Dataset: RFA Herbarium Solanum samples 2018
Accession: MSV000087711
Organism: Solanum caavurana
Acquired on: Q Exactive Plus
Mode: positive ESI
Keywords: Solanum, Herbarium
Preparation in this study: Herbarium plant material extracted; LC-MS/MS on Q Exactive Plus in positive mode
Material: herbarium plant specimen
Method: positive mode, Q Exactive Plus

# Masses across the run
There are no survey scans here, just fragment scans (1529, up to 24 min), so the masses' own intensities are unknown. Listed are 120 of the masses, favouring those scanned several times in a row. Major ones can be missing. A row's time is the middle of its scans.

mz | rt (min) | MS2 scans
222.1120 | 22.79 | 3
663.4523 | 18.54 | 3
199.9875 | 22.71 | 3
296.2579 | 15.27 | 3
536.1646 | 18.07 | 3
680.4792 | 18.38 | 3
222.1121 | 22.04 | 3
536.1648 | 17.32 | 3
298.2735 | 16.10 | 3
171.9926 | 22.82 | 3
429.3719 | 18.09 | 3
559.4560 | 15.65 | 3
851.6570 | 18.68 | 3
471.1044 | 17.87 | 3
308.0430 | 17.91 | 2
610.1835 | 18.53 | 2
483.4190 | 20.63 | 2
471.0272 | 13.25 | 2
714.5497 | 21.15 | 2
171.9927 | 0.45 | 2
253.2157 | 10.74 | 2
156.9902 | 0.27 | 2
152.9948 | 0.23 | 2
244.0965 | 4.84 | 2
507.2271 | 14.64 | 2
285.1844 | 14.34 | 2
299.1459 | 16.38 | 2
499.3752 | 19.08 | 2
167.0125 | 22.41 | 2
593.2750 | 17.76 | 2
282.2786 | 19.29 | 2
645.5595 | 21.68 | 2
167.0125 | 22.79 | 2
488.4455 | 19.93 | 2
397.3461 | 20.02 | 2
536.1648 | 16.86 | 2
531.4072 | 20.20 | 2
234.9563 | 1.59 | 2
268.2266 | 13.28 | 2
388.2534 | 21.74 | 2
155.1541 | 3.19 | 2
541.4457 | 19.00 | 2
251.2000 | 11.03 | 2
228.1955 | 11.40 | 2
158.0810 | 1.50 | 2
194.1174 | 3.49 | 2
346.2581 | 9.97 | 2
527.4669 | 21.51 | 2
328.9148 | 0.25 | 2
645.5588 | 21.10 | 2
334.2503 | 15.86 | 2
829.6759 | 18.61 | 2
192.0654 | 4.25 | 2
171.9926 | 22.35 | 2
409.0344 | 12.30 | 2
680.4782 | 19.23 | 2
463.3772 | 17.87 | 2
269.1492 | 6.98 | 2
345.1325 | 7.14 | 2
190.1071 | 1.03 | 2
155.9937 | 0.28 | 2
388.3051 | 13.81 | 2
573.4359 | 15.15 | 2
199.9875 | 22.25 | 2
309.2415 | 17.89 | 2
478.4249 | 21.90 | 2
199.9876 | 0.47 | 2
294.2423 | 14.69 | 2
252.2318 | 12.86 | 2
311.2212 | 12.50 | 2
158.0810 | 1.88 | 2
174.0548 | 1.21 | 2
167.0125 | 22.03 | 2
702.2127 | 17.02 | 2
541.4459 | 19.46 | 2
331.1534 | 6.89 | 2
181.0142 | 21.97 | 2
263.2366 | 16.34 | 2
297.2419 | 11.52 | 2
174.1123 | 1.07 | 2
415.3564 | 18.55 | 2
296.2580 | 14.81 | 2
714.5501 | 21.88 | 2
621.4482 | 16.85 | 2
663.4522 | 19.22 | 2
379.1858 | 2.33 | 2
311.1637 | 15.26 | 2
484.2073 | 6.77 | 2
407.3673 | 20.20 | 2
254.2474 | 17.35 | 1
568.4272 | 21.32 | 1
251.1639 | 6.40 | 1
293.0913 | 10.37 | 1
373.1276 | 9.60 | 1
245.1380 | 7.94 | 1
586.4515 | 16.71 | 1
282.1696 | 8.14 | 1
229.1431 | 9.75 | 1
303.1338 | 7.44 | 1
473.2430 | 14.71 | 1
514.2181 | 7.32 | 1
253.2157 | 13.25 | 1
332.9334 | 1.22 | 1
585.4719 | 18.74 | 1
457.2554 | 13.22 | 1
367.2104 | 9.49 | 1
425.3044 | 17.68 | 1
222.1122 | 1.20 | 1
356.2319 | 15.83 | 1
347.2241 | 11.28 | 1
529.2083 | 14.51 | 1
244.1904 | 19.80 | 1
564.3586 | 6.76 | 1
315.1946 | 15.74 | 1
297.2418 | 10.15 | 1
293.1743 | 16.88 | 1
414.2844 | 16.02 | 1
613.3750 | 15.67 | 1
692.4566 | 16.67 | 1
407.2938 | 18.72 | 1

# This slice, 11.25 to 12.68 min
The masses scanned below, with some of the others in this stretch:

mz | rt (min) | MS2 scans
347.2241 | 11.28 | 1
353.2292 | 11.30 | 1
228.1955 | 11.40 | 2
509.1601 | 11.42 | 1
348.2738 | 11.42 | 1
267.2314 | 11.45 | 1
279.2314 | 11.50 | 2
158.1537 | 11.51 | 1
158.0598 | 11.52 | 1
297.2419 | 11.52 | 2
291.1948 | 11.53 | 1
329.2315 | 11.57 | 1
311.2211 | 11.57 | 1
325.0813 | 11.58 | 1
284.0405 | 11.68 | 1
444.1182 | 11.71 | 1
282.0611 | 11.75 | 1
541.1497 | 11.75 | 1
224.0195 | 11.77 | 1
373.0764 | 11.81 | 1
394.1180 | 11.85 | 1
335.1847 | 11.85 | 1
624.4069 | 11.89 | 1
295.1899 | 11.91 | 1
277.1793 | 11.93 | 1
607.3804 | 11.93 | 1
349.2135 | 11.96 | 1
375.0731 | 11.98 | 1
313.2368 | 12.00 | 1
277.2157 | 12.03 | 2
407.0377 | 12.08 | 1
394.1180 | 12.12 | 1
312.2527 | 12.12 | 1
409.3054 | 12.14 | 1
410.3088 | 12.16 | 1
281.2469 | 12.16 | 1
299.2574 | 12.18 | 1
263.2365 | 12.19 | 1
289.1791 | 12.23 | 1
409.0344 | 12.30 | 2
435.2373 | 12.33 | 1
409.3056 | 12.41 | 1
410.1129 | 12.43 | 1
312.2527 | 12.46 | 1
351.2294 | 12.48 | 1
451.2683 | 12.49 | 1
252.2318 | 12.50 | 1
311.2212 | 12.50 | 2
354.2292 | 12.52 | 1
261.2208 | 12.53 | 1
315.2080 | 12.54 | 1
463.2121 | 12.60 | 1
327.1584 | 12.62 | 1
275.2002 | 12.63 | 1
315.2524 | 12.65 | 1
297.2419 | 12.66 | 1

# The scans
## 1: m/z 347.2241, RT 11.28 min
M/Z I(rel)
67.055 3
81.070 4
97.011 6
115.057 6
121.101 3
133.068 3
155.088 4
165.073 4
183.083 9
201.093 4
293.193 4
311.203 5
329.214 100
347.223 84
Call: Best ion formula, uncertain: C18H35O4S+. (p = 0.59).
Peaks: 97.011 C5H5S+; 115.057 C6H11S+; 155.088 C9H15S+; 165.073 C10H13S+; 183.083 C10H15OS+; 293.193 C18H29OS+ (loss of 3 H2O); 311.203 C18H31O2S+ (loss of 2 H2O); 329.214 C18H33O3S+ (loss of H2O); 347.223 precursor

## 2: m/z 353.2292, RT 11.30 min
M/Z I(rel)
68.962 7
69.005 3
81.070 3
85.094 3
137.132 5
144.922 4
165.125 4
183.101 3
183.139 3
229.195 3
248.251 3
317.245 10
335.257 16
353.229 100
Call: The ion is C18H34NaO5+. This ion alone may not settle the call.

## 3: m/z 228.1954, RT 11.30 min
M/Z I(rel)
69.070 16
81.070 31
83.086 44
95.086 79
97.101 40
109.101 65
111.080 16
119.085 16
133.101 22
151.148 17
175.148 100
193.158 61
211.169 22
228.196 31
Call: The ion is C13H26NO2+. (p = 1.00). Likely class: Fatty Acyls.
Peaks: 69.070 C5H9+; 81.070 C6H9+; 83.086 C6H11+; 95.086 C7H11+; 97.101 C7H13+; 109.101 C8H13+; 111.080 C7H11O+; 119.085 C9H11+; 133.101 C10H13+; 151.148 C11H19+ (loss of C2H7NO2); 175.148 C13H19+ (loss of 2 H2O + NH3); 193.158 C13H21O+ (loss of H2O + NH3); 211.169 C13H23O2+ (loss of NH3); 228.196 precursor

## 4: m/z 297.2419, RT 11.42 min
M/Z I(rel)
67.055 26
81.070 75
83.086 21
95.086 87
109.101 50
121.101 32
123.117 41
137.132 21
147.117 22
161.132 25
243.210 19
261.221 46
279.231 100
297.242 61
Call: The ion is C18H33O3+. (p = 1.00).
Peaks: 67.055 C5H7+; 81.070 C6H9+; 83.086 C6H11+; 95.086 C7H11+; 109.101 C8H13+; 121.101 C9H13+; 123.117 C9H15+; 137.132 C10H17+; 147.117 C11H15+; 161.132 C12H17+; 243.210 C18H27+ (loss of 3 H2O); 261.221 C18H29O+ (loss of 2 H2O); 279.231 C18H31O2+ (loss of H2O); 297.242 precursor

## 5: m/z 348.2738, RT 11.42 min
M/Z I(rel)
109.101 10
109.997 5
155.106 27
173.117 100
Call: The ion is C18H38NO5+. (p = 1.00).
Peaks: 109.101 C8H13+; 155.106 C9H15O2+; 173.117 C9H17O3+

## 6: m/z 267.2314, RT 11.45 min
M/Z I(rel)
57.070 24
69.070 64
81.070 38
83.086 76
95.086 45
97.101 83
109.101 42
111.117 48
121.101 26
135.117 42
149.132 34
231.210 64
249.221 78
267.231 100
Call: The ion is C17H31O2+. (p = 1.00).
Peaks: 57.070 C4H9+; 69.070 C5H9+; 81.070 C6H9+; 83.086 C6H11+; 95.086 C7H11+; 97.101 C7H13+; 109.101 C8H13+; 111.117 C8H15+; 121.101 C9H13+; 135.117 C10H15+; 149.132 C11H17+; 231.210 C17H27+ (loss of 2 H2O); 249.221 C17H29O+ (loss of H2O); 267.231 precursor

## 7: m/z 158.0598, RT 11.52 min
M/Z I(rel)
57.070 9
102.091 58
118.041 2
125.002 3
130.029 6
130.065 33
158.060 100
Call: Neutral losses: CO to 130.065, C2H4 to 130.029. Fragments with one fitting formula: 130.065 C9H8N+. Possible markers: 130.065 (indole methylene).

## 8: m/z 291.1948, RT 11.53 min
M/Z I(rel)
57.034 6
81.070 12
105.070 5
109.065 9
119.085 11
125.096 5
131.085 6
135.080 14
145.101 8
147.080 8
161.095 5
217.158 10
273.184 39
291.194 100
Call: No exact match. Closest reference: FA 18:2;O3 ([M+H-2H2O]+ 293.2111), shifted by -2.0157 (-H2). That gives C18H27O3+. The formula is firmer than the structure.
Peaks: 81.070 C6H9+; 105.070 C8H9+; 109.065 C7H9O+; 119.085 C9H11+; 125.096 C8H13O+; 131.085 C10H11+; 135.080 C9H11O+; 145.101 C11H13+; 147.080 C10H11O+; 161.095 C11H13O+; 273.184 C18H25O2+ (loss of H2O); 291.194 precursor

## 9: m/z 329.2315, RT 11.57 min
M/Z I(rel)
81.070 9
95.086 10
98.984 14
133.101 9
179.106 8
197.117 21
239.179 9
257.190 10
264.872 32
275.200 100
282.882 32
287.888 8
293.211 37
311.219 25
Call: The ion is C18H33O5+. (p = 1.00).
Peaks: 81.070 C6H9+; 95.086 C7H11+; 133.101 C10H13+; 179.106 C11H15O2+; 197.117 C11H17O3+; 239.179 C18H23+; 257.190 C18H25O+; 275.200 C18H27O2+ (loss of 3 H2O); 293.211 C18H29O3+ (loss of 2 H2O)

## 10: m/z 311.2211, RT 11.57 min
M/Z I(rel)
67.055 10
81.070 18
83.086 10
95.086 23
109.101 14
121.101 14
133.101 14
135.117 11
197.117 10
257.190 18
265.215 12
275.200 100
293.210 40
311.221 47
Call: The ion is C18H31O4+. (p = 1.00). Likely class: Fatty Acyls.
Peaks: 67.055 C5H7+; 81.070 C6H9+; 83.086 C6H11+; 95.086 C7H11+; 109.101 C8H13+; 121.101 C9H13+; 133.101 C10H13+; 135.117 C10H15+; 197.117 C11H17O3+; 257.190 C18H25O+ (loss of 3 H2O); 265.215 C17H29O2+ (loss of CH2O2); 275.200 C18H27O2+ (loss of 2 H2O); 293.210 C18H29O3+ (loss of H2O); 311.221 precursor

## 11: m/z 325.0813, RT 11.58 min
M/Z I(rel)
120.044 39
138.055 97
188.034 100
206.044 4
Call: Ion C17H13N2O5+, likely [M+H]+ of C17H12N2O5; structure open. (p = 0.99).
Candidates for C17H12N2O5 [M+H]+, with the chance of each: O=C(O)c1ccccc1NC(=O)c1c(O)c2ccccc2[nH]c1=O (0.16); O=C(O)c1ccc(NC(=O)c2c(O)c3ccccc3[nH]c2=O)cc1 (in silico) (0.07); O=C(Nc1ccc2c(c1)OCO2)c1c(O)c2ccccc2[nH]c1=O (0.04); other (0.73)
Peaks: 120.044 C7H6NO+; 138.055 C7H8NO2+; 188.034 C10H6NO3+

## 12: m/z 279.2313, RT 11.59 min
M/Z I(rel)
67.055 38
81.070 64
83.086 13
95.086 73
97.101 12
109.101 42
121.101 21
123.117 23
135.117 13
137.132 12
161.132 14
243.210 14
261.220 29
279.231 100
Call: The ion is C18H31O2+. (p = 1.00). Likely class: Fatty Acyls.
Peaks: 67.055 C5H7+; 81.070 C6H9+; 83.086 C6H11+; 95.086 C7H11+; 97.101 C7H13+; 109.101 C8H13+; 121.101 C9H13+; 123.117 C9H15+; 135.117 C10H15+; 137.132 C10H17+; 161.132 C12H17+; 243.210 C18H27+ (loss of 2 H2O); 261.220 C18H29O+ (loss of H2O); 279.231 precursor

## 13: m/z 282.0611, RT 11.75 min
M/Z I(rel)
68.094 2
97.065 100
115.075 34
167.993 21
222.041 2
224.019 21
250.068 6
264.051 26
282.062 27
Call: Ion C13H16NO2S2+, likely [M+H]+ of C13H15NO2S2; structure open. (p = 0.91). Likely class: Benzothiazoles.
Candidates for C13H15NO2S2 [M+H]+, with the chance of each: CC(=O)CC(O)CCSc1nc2ccccc2s1 (in silico) (0.07); CC(=O)CC(C)(O)CSc1nc2ccccc2s1 (in silico) (0.05); other (0.88)
Peaks: 97.065 C6H9O+; 115.075 C6H11O2+; 167.993 C7H6NS2+; 224.019 C10H10NOS2+ (loss of C3H6O); 264.051 C13H14NOS2+ (loss of H2O); 282.062 precursor

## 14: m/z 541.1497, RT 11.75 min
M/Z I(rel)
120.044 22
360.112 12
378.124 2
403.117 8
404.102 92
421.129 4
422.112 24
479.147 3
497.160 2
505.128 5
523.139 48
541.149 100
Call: Neutral losses: H2O to 523.139. Candidate ion formulas, none certain: C32H21N4O5+ 0.16.

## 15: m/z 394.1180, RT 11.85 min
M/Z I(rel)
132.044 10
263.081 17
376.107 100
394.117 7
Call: Ion C24H16N3O3+, likely [M+H]+ of C24H15N3O3; structure open. (p = 0.87).
Candidates for C24H15N3O3 [M+H]+, with the chance of each: O=C1c2c([nH]c3ccccc23)C23Nc4ccccc4C1(O)N2c1ccccc1C3=O (0.12); O=C1c2[nH]c3ccccc3c2C23Nc4ccccc4C1(O)N2c1ccccc1C3=O (0.07); N#Cc1ccc(C=Cc2nc3ccccc3c(=O)n2-c2cccc(C(=O)O)c2)cc1 (0.04); other (0.77)
Peaks: 132.044 C8H6NO+; 263.081 C16H11N2O2+; 376.107 C24H14N3O2+ (loss of H2O); 394.117 precursor

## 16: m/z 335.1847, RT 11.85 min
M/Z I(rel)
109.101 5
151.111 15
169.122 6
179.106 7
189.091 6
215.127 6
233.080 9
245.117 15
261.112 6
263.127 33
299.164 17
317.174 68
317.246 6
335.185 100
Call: The ion is C19H27O5+. (p = 0.99).
Peaks: 109.101 C8H13+; 151.111 C10H15O+; 169.122 C10H17O2+; 179.106 C11H15O2+; 189.091 C12H13O2+; 215.127 C11H19O4+; 233.080 C13H13O4+; 245.117 C15H17O3+ (loss of C4H10O2); 261.112 C15H17O4+ (loss of C4H10O); 263.127 C15H19O4+ (loss of C4H8O); 299.164 C19H23O3+ (loss of 2 H2O); 317.174 C19H25O4+ (loss of H2O); 335.185 precursor

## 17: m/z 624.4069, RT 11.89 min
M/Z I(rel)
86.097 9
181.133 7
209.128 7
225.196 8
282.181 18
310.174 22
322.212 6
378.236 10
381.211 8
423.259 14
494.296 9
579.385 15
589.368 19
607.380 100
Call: The ion is C30H54N7O7+. This ion alone may not settle the call. (p = 0.92).
Peaks: 86.097 C5H12N+; 181.133 C10H17N2O+; 209.128 C11H17N2O2+; 225.196 C13H25N2O+; 282.181 C14H24N3O3+; 310.174 C13H22N6O3+•; 322.212 C17H28N3O3+; 423.259 C21H35N4O5+; 494.296 C24H40N5O6+; 579.385 C29H51N6O6+ (loss of CH3NO); 607.380 C30H51N6O7+ (loss of NH3)

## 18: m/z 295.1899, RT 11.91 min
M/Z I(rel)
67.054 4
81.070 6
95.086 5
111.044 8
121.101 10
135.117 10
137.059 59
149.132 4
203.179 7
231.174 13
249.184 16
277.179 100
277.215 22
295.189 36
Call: Ion C17H27O4+, likely [M+H]+ of C17H26O4; structure open. (p = 0.82).
Peaks: 67.054 C5H7+; 81.070 C6H9+; 95.086 C7H11+; 111.044 C6H7O2+; 121.101 C9H13+; 135.117 C10H15+; 137.059 C8H9O2+; 203.179 C15H23+ (loss of C2H4O4); 231.174 C16H23O+ (loss of CH2O2 + H2O); 249.184 C16H25O2+ (loss of CH2O2); 277.179 C17H25O3+ (loss of H2O); 295.189 precursor

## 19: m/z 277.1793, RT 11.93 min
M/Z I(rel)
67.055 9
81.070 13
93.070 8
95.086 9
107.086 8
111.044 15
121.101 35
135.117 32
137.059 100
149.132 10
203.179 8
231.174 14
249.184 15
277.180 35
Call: Elutes with scan 18, and together they fit one molecule, C17H26O4, as [M+H]+ there and [M+H-H2O]+ here. So this ion is probably C17H25O3+.
Peaks: 67.055 C5H7+; 81.070 C6H9+; 93.070 C7H9+; 95.086 C7H11+; 107.086 C8H11+; 111.044 C6H7O2+; 121.101 C9H13+; 135.117 C10H15+; 137.059 C8H9O2+; 149.132 C11H17+; 203.179 C15H23+ (loss of C2H2O3); 231.174 C16H23O+ (loss of CH2O2); 249.184 C16H25O2+ (loss of CO); 277.180 precursor

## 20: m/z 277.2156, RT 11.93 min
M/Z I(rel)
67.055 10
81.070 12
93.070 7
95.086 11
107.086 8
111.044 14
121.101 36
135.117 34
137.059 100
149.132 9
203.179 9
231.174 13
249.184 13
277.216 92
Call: The ion is C18H29O2+. (p = 1.00).
Peaks: 67.055 C5H7+; 81.070 C6H9+; 93.070 C7H9+; 95.086 C7H11+; 107.086 C8H11+; 111.044 C6H7O2+; 121.101 C9H13+; 135.117 C10H15+; 137.059 C8H9O2+; 149.132 C11H17+; 203.179 C15H23+ (loss of C3H6O2); 231.174 C16H23O+ (loss of C2H6O); 249.184 C16H25O2+ (loss of C2H4); 277.216 precursor

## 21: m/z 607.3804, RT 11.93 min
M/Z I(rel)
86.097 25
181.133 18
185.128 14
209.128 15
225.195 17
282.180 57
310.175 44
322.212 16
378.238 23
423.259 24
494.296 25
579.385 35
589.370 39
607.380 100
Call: [M+H]+ of C30H50N6O7; a weak lead is fusahexin, CC(C)CC1NC(=O)C(C)NC(=O)C(CC(C)C)NC(=O)C(CC(C)C)NC(=O)C2CCC3OC(C)C(NC1=O)C(=O)N32 or something close to it. (p = 0.52). Likely class: Carboxylic acids and derivatives.
Candidates for C30H50N6O7 [M+H]+, with the chance of each: fusahexin, CC(C)CC1NC(=O)C(C)NC(=O)C(CC(C)C)NC(=O)C(CC(C)C)NC(=O)C2CCC3OC(C)C(NC1=O)C(=O)N32 (0.39); other (0.61)
Peaks: 86.097 C5H12N+; 181.133 C10H17N2O+; 185.128 C9H17N2O2+; 209.128 C11H17N2O2+; 282.180 C14H24N3O3+; 310.175 C15H24N3O4+; 322.212 C17H28N3O3+; 378.238 C20H32N3O4+; 423.259 C21H35N4O5+; 494.296 C24H40N5O6+; 579.385 C29H51N6O6+ (loss of CO); 589.370 C30H49N6O6+ (loss of H2O); 607.380 precursor

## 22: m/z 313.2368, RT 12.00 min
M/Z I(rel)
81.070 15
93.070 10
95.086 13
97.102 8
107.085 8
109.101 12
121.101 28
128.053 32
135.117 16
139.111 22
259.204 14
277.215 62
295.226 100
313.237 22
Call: The ion is C18H33O4+. (p = 1.00).
Peaks: 81.070 C6H9+; 93.070 C7H9+; 95.086 C7H11+; 97.102 C7H13+; 107.085 C8H11+; 109.101 C8H13+; 121.101 C9H13+; 135.117 C10H15+; 139.111 C9H15O+; 259.204 C18H27O+ (loss of 3 H2O); 277.215 C18H29O2+ (loss of 2 H2O); 295.226 C18H31O3+ (loss of H2O); 313.237 precursor

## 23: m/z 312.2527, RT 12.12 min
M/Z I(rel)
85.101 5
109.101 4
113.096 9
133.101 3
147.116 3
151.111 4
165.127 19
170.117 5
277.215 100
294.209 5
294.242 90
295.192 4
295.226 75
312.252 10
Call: The ion is C18H34NO3+. (p = 1.00).
Peaks: 85.101 C6H13+; 109.101 C8H13+; 113.096 C7H13O+; 165.127 C11H17O+; 170.117 C9H16NO2+; 277.215 C18H29O2+ (loss of H2O + NH3); 294.242 C18H32NO2+ (loss of H2O); 295.226 C18H31O3+ (loss of NH3); 312.252 precursor

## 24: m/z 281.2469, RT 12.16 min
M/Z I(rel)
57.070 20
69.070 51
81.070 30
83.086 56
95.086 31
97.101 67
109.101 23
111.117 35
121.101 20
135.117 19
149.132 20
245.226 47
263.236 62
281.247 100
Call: The ion is C18H33O2+. (p = 1.00). Likely class: Fatty Acyls.
Peaks: 57.070 C4H9+; 69.070 C5H9+; 81.070 C6H9+; 83.086 C6H11+; 95.086 C7H11+; 97.101 C7H13+; 109.101 C8H13+; 111.117 C8H15+; 121.101 C9H13+; 135.117 C10H15+; 149.132 C11H17+; 245.226 C18H29+ (loss of 2 H2O); 263.236 C18H31O+ (loss of H2O); 281.247 precursor

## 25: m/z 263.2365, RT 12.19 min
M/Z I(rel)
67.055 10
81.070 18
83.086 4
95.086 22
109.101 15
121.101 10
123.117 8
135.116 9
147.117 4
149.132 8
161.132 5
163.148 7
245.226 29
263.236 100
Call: The ion is C18H31O+. (p = 1.00). Likely class: Fatty Acyls.
Peaks: 67.055 C5H7+; 81.070 C6H9+; 83.086 C6H11+; 95.086 C7H11+; 109.101 C8H13+; 121.101 C9H13+; 123.117 C9H15+; 135.116 C10H15+; 147.117 C11H15+; 149.132 C11H17+; 161.132 C12H17+; 163.148 C12H19+; 245.226 C18H29+ (loss of H2O); 263.236 precursor

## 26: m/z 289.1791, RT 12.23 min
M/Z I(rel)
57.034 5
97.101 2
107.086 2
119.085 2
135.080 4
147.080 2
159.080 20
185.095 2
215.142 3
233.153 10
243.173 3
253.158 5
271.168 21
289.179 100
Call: The ion is C18H25O3+. (p = 1.00).
Peaks: 57.034 C3H5O+; 97.101 C7H13+; 107.086 C8H11+; 119.085 C9H11+; 135.080 C9H11O+; 147.080 C10H11O+; 159.080 C11H11O+; 185.095 C13H13O+; 215.142 C15H19O+ (loss of C3H6O2); 233.153 C15H21O2+ (loss of C3H4O); 243.173 C17H23O+ (loss of CH2O2); 253.158 C18H21O+ (loss of 2 H2O); 271.168 C18H23O2+ (loss of H2O); 289.179 precursor

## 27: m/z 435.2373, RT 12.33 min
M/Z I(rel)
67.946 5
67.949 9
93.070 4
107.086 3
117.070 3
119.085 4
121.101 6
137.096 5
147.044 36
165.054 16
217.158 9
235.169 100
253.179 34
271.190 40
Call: The ion is C24H35O7+. (p = 0.96).
Peaks: 93.070 C7H9+; 119.085 C9H11+; 121.101 C9H13+; 137.096 C9H13O+; 147.044 C9H7O2+; 165.054 C9H9O3+; 217.158 C15H21O+; 235.169 C15H23O2+; 253.179 C15H25O3+; 271.190 C15H27O4+

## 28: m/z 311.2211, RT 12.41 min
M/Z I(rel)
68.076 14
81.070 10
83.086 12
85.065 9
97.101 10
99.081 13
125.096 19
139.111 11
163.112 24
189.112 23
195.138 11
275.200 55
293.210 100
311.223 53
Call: The ion is C18H31O4+. (p = 0.99).
Peaks: 81.070 C6H9+; 83.086 C6H11+; 85.065 C5H9O+; 97.101 C7H13+; 99.081 C6H11O+; 125.096 C8H13O+; 139.111 C9H15O+; 163.112 C11H15O+; 189.112 C9H17O4+; 195.138 C12H19O2+; 275.200 C18H27O2+ (loss of 2 H2O); 293.210 C18H29O3+ (loss of H2O); 311.223 precursor

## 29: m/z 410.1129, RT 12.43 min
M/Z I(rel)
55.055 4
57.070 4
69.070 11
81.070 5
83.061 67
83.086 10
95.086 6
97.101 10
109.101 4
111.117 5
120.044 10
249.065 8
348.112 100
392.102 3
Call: Candidate ion formulas, none certain: C24H16N3O4+ 0.87. If right, neutral C24H15N3O4, [M+H]+. If C24H16N3O4+: peaks explained: 348.112 C23H14N3O+, 249.065 C15H9N2O2+, 120.044 C7H6NO+.

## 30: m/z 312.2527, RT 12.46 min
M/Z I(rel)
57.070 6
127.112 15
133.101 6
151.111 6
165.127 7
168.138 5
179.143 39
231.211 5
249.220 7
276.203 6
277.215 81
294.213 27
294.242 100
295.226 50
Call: The ion is C18H34NO3+. (p = 1.00).
Peaks: 57.070 C4H9+; 127.112 C8H15O+; 133.101 C10H13+; 151.111 C10H15O+; 165.127 C11H17O+; 168.138 C10H18NO+; 179.143 C12H19O+; 231.211 C17H27+; 249.220 C17H29O+ (loss of CH5NO2); 277.215 C18H29O2+ (loss of H2O + NH3); 294.242 C18H32NO2+ (loss of H2O); 295.226 C18H31O3+ (loss of NH3)

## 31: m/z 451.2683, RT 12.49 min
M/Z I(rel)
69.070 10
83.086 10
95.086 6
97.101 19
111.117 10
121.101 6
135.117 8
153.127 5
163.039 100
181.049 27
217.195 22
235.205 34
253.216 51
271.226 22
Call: Ion C25H39O7+, likely [M+H]+ of C25H38O7; structure open. (p = 0.99).
Candidates for C25H38O7 [M+H]+, with the chance of each: O=C(O)CCCCCCCCC(CCCCCCO)OC(=O)C=Cc1ccc(O)c(O)c1 (in silico) (0.11); other (0.89)
Peaks: 69.070 C5H9+; 83.086 C6H11+; 95.086 C7H11+; 97.101 C7H13+; 111.117 C8H15+; 121.101 C9H13+; 135.117 C10H15+; 153.127 C10H17O+; 163.039 C9H7O3+; 181.049 C9H9O4+; 217.195 C16H25+; 235.205 C16H27O+; 253.216 C16H29O2+; 271.226 C16H31O3+

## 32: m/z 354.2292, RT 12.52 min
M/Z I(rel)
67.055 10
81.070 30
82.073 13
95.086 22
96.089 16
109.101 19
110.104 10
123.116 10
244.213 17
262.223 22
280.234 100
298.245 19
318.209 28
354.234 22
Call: Neutral losses: 2 H2O to 318.209. Fragments with one fitting formula: 123.116 C9H15+, 109.101 C8H13+, 95.086 C7H11+, 81.070 C6H9+, 67.055 C5H7+.

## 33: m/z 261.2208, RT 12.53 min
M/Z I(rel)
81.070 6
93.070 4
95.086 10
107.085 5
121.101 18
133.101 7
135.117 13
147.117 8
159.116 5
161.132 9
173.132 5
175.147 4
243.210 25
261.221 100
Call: The ion is C18H29O+. (p = 1.00). Likely class: Fatty Acyls.
Peaks: 81.070 C6H9+; 93.070 C7H9+; 95.086 C7H11+; 107.085 C8H11+; 121.101 C9H13+; 133.101 C10H13+; 135.117 C10H15+; 147.117 C11H15+; 159.116 C12H15+; 161.132 C12H17+; 173.132 C13H17+ (loss of C5H12O); 175.147 C13H19+ (loss of C5H10O); 243.210 C18H27+ (loss of H2O); 261.221 precursor

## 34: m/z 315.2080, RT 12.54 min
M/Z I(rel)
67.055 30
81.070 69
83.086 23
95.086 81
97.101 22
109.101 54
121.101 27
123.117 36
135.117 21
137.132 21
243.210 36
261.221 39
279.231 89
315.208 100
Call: Neutral losses: HCl to 279.231. Fragments with one fitting formula: 137.132 C10H17+, 135.117 C10H15+, 123.117 C9H15+, 121.101 C9H13+, 109.101 C8H13+, 97.101 C7H13+, 95.086 C7H11+, 81.070 C6H9+.

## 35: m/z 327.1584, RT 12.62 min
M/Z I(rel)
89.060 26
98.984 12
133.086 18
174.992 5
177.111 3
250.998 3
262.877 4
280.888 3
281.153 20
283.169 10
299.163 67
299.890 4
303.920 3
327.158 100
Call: The ion is C20H23O4+. (p = 1.00).
Candidates for C20H22O4 [M+H]+, with the chance of each: triptonolide, CC(C)c1ccc2c(c1O)C(=O)CC1C3=C(CCC21C)C(=O)OC3 (0.07); CC(C)c1cc2c(cc1O)C1(C)CCCC3(C)C(=O)OC(=C31)C2=O (0.05); CC(C)C1=CC2=CC3OC(=O)C4(C)CCC=C(C2=C(O)C1=O)C34C (0.04); other (0.84)
Peaks: 281.153 C19H21O2+ (loss of CH2O2); 283.169 C19H23O2+ (loss of CO2); 299.163 C19H23O3+ (loss of CO); 327.158 precursor

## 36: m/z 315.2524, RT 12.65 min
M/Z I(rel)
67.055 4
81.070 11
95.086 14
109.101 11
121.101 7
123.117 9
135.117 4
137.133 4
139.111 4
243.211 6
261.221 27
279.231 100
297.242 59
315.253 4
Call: The ion is C18H35O4+. (p = 1.00).
Peaks: 81.070 C6H9+; 95.086 C7H11+; 109.101 C8H13+; 121.101 C9H13+; 123.117 C9H15+; 137.133 C10H17+; 243.211 C18H27+; 261.221 C18H29O+ (loss of 3 H2O); 279.231 C18H31O2+ (loss of 2 H2O); 297.242 C18H33O3+ (loss of H2O); 315.253 precursor

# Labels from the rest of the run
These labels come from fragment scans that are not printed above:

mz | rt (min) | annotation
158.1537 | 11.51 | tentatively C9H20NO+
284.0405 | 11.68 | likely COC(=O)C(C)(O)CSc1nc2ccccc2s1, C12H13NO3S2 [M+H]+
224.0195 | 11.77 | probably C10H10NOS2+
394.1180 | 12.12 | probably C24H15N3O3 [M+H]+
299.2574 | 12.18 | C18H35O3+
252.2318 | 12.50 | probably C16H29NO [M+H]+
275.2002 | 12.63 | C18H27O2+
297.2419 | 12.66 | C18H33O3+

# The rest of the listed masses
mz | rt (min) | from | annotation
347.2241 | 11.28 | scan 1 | tentatively C18H35O4S+
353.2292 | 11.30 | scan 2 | probably C18H34NaO5+
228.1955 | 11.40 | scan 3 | C13H26NO2+
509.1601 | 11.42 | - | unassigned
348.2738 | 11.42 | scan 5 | C18H38NO5+
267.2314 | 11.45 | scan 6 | C17H31O2+
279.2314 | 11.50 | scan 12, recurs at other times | C18H31O2+ (perhaps background, or a peak's tail)
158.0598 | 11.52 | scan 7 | unassigned
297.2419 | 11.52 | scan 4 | C18H33O3+
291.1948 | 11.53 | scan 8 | C18H27O3+
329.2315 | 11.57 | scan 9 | C18H33O5+
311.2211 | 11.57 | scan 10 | C18H31O4+
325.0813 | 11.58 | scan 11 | probably C17H12N2O5 [M+H]+
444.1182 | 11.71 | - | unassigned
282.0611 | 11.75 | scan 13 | probably C13H15NO2S2 [M+H]+
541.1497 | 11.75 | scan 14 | unassigned
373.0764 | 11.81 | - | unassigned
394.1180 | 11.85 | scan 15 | probably C24H15N3O3 [M+H]+
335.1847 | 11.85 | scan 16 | C19H27O5+
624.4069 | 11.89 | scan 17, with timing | probably [M+NH4]+ of the molecule that gives 607.3804 (tentatively fusahexin or an isomer)
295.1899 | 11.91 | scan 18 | probably C17H26O4 [M+H]+
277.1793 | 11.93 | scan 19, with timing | probably [M+H-H2O]+ of the molecule that gives 295.1899 (C17H26O4)
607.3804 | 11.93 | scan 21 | tentatively fusahexin or an isomer, C30H50N6O7 [M+H]+
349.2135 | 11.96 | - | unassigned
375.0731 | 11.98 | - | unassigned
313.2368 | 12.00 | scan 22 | C18H33O4+
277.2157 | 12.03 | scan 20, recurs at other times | C18H29O2+ (perhaps background, or a peak's tail)
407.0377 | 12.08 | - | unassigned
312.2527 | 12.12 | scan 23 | C18H34NO3+
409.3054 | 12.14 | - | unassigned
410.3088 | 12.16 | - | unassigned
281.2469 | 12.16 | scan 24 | C18H33O2+
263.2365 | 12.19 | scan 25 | C18H31O+
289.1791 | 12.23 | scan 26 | C18H25O3+
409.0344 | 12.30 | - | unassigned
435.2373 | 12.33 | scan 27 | C24H35O7+
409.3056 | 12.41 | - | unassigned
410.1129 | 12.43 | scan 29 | unassigned
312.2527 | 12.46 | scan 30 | C18H34NO3+
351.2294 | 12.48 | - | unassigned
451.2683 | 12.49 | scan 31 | probably C25H38O7 [M+H]+
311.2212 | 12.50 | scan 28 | C18H31O4+
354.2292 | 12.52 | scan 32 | unassigned
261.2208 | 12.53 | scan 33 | C18H29O+
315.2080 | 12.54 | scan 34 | unassigned
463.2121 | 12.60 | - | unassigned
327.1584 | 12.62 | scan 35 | C20H23O4+
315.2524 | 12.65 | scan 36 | C18H35O4+

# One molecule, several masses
- At 11.91 min, 2 masses probably come from one molecule, C17H26O4: 295.1899 [M+H]+ and 277.1793 [M+H-H2O]+.
- At 11.93 min, 2 masses probably come from one molecule, tentatively fusahexin or an isomer (C30H50N6O7): 607.3804 [M+H]+ and 624.4069 [M+NH4]+.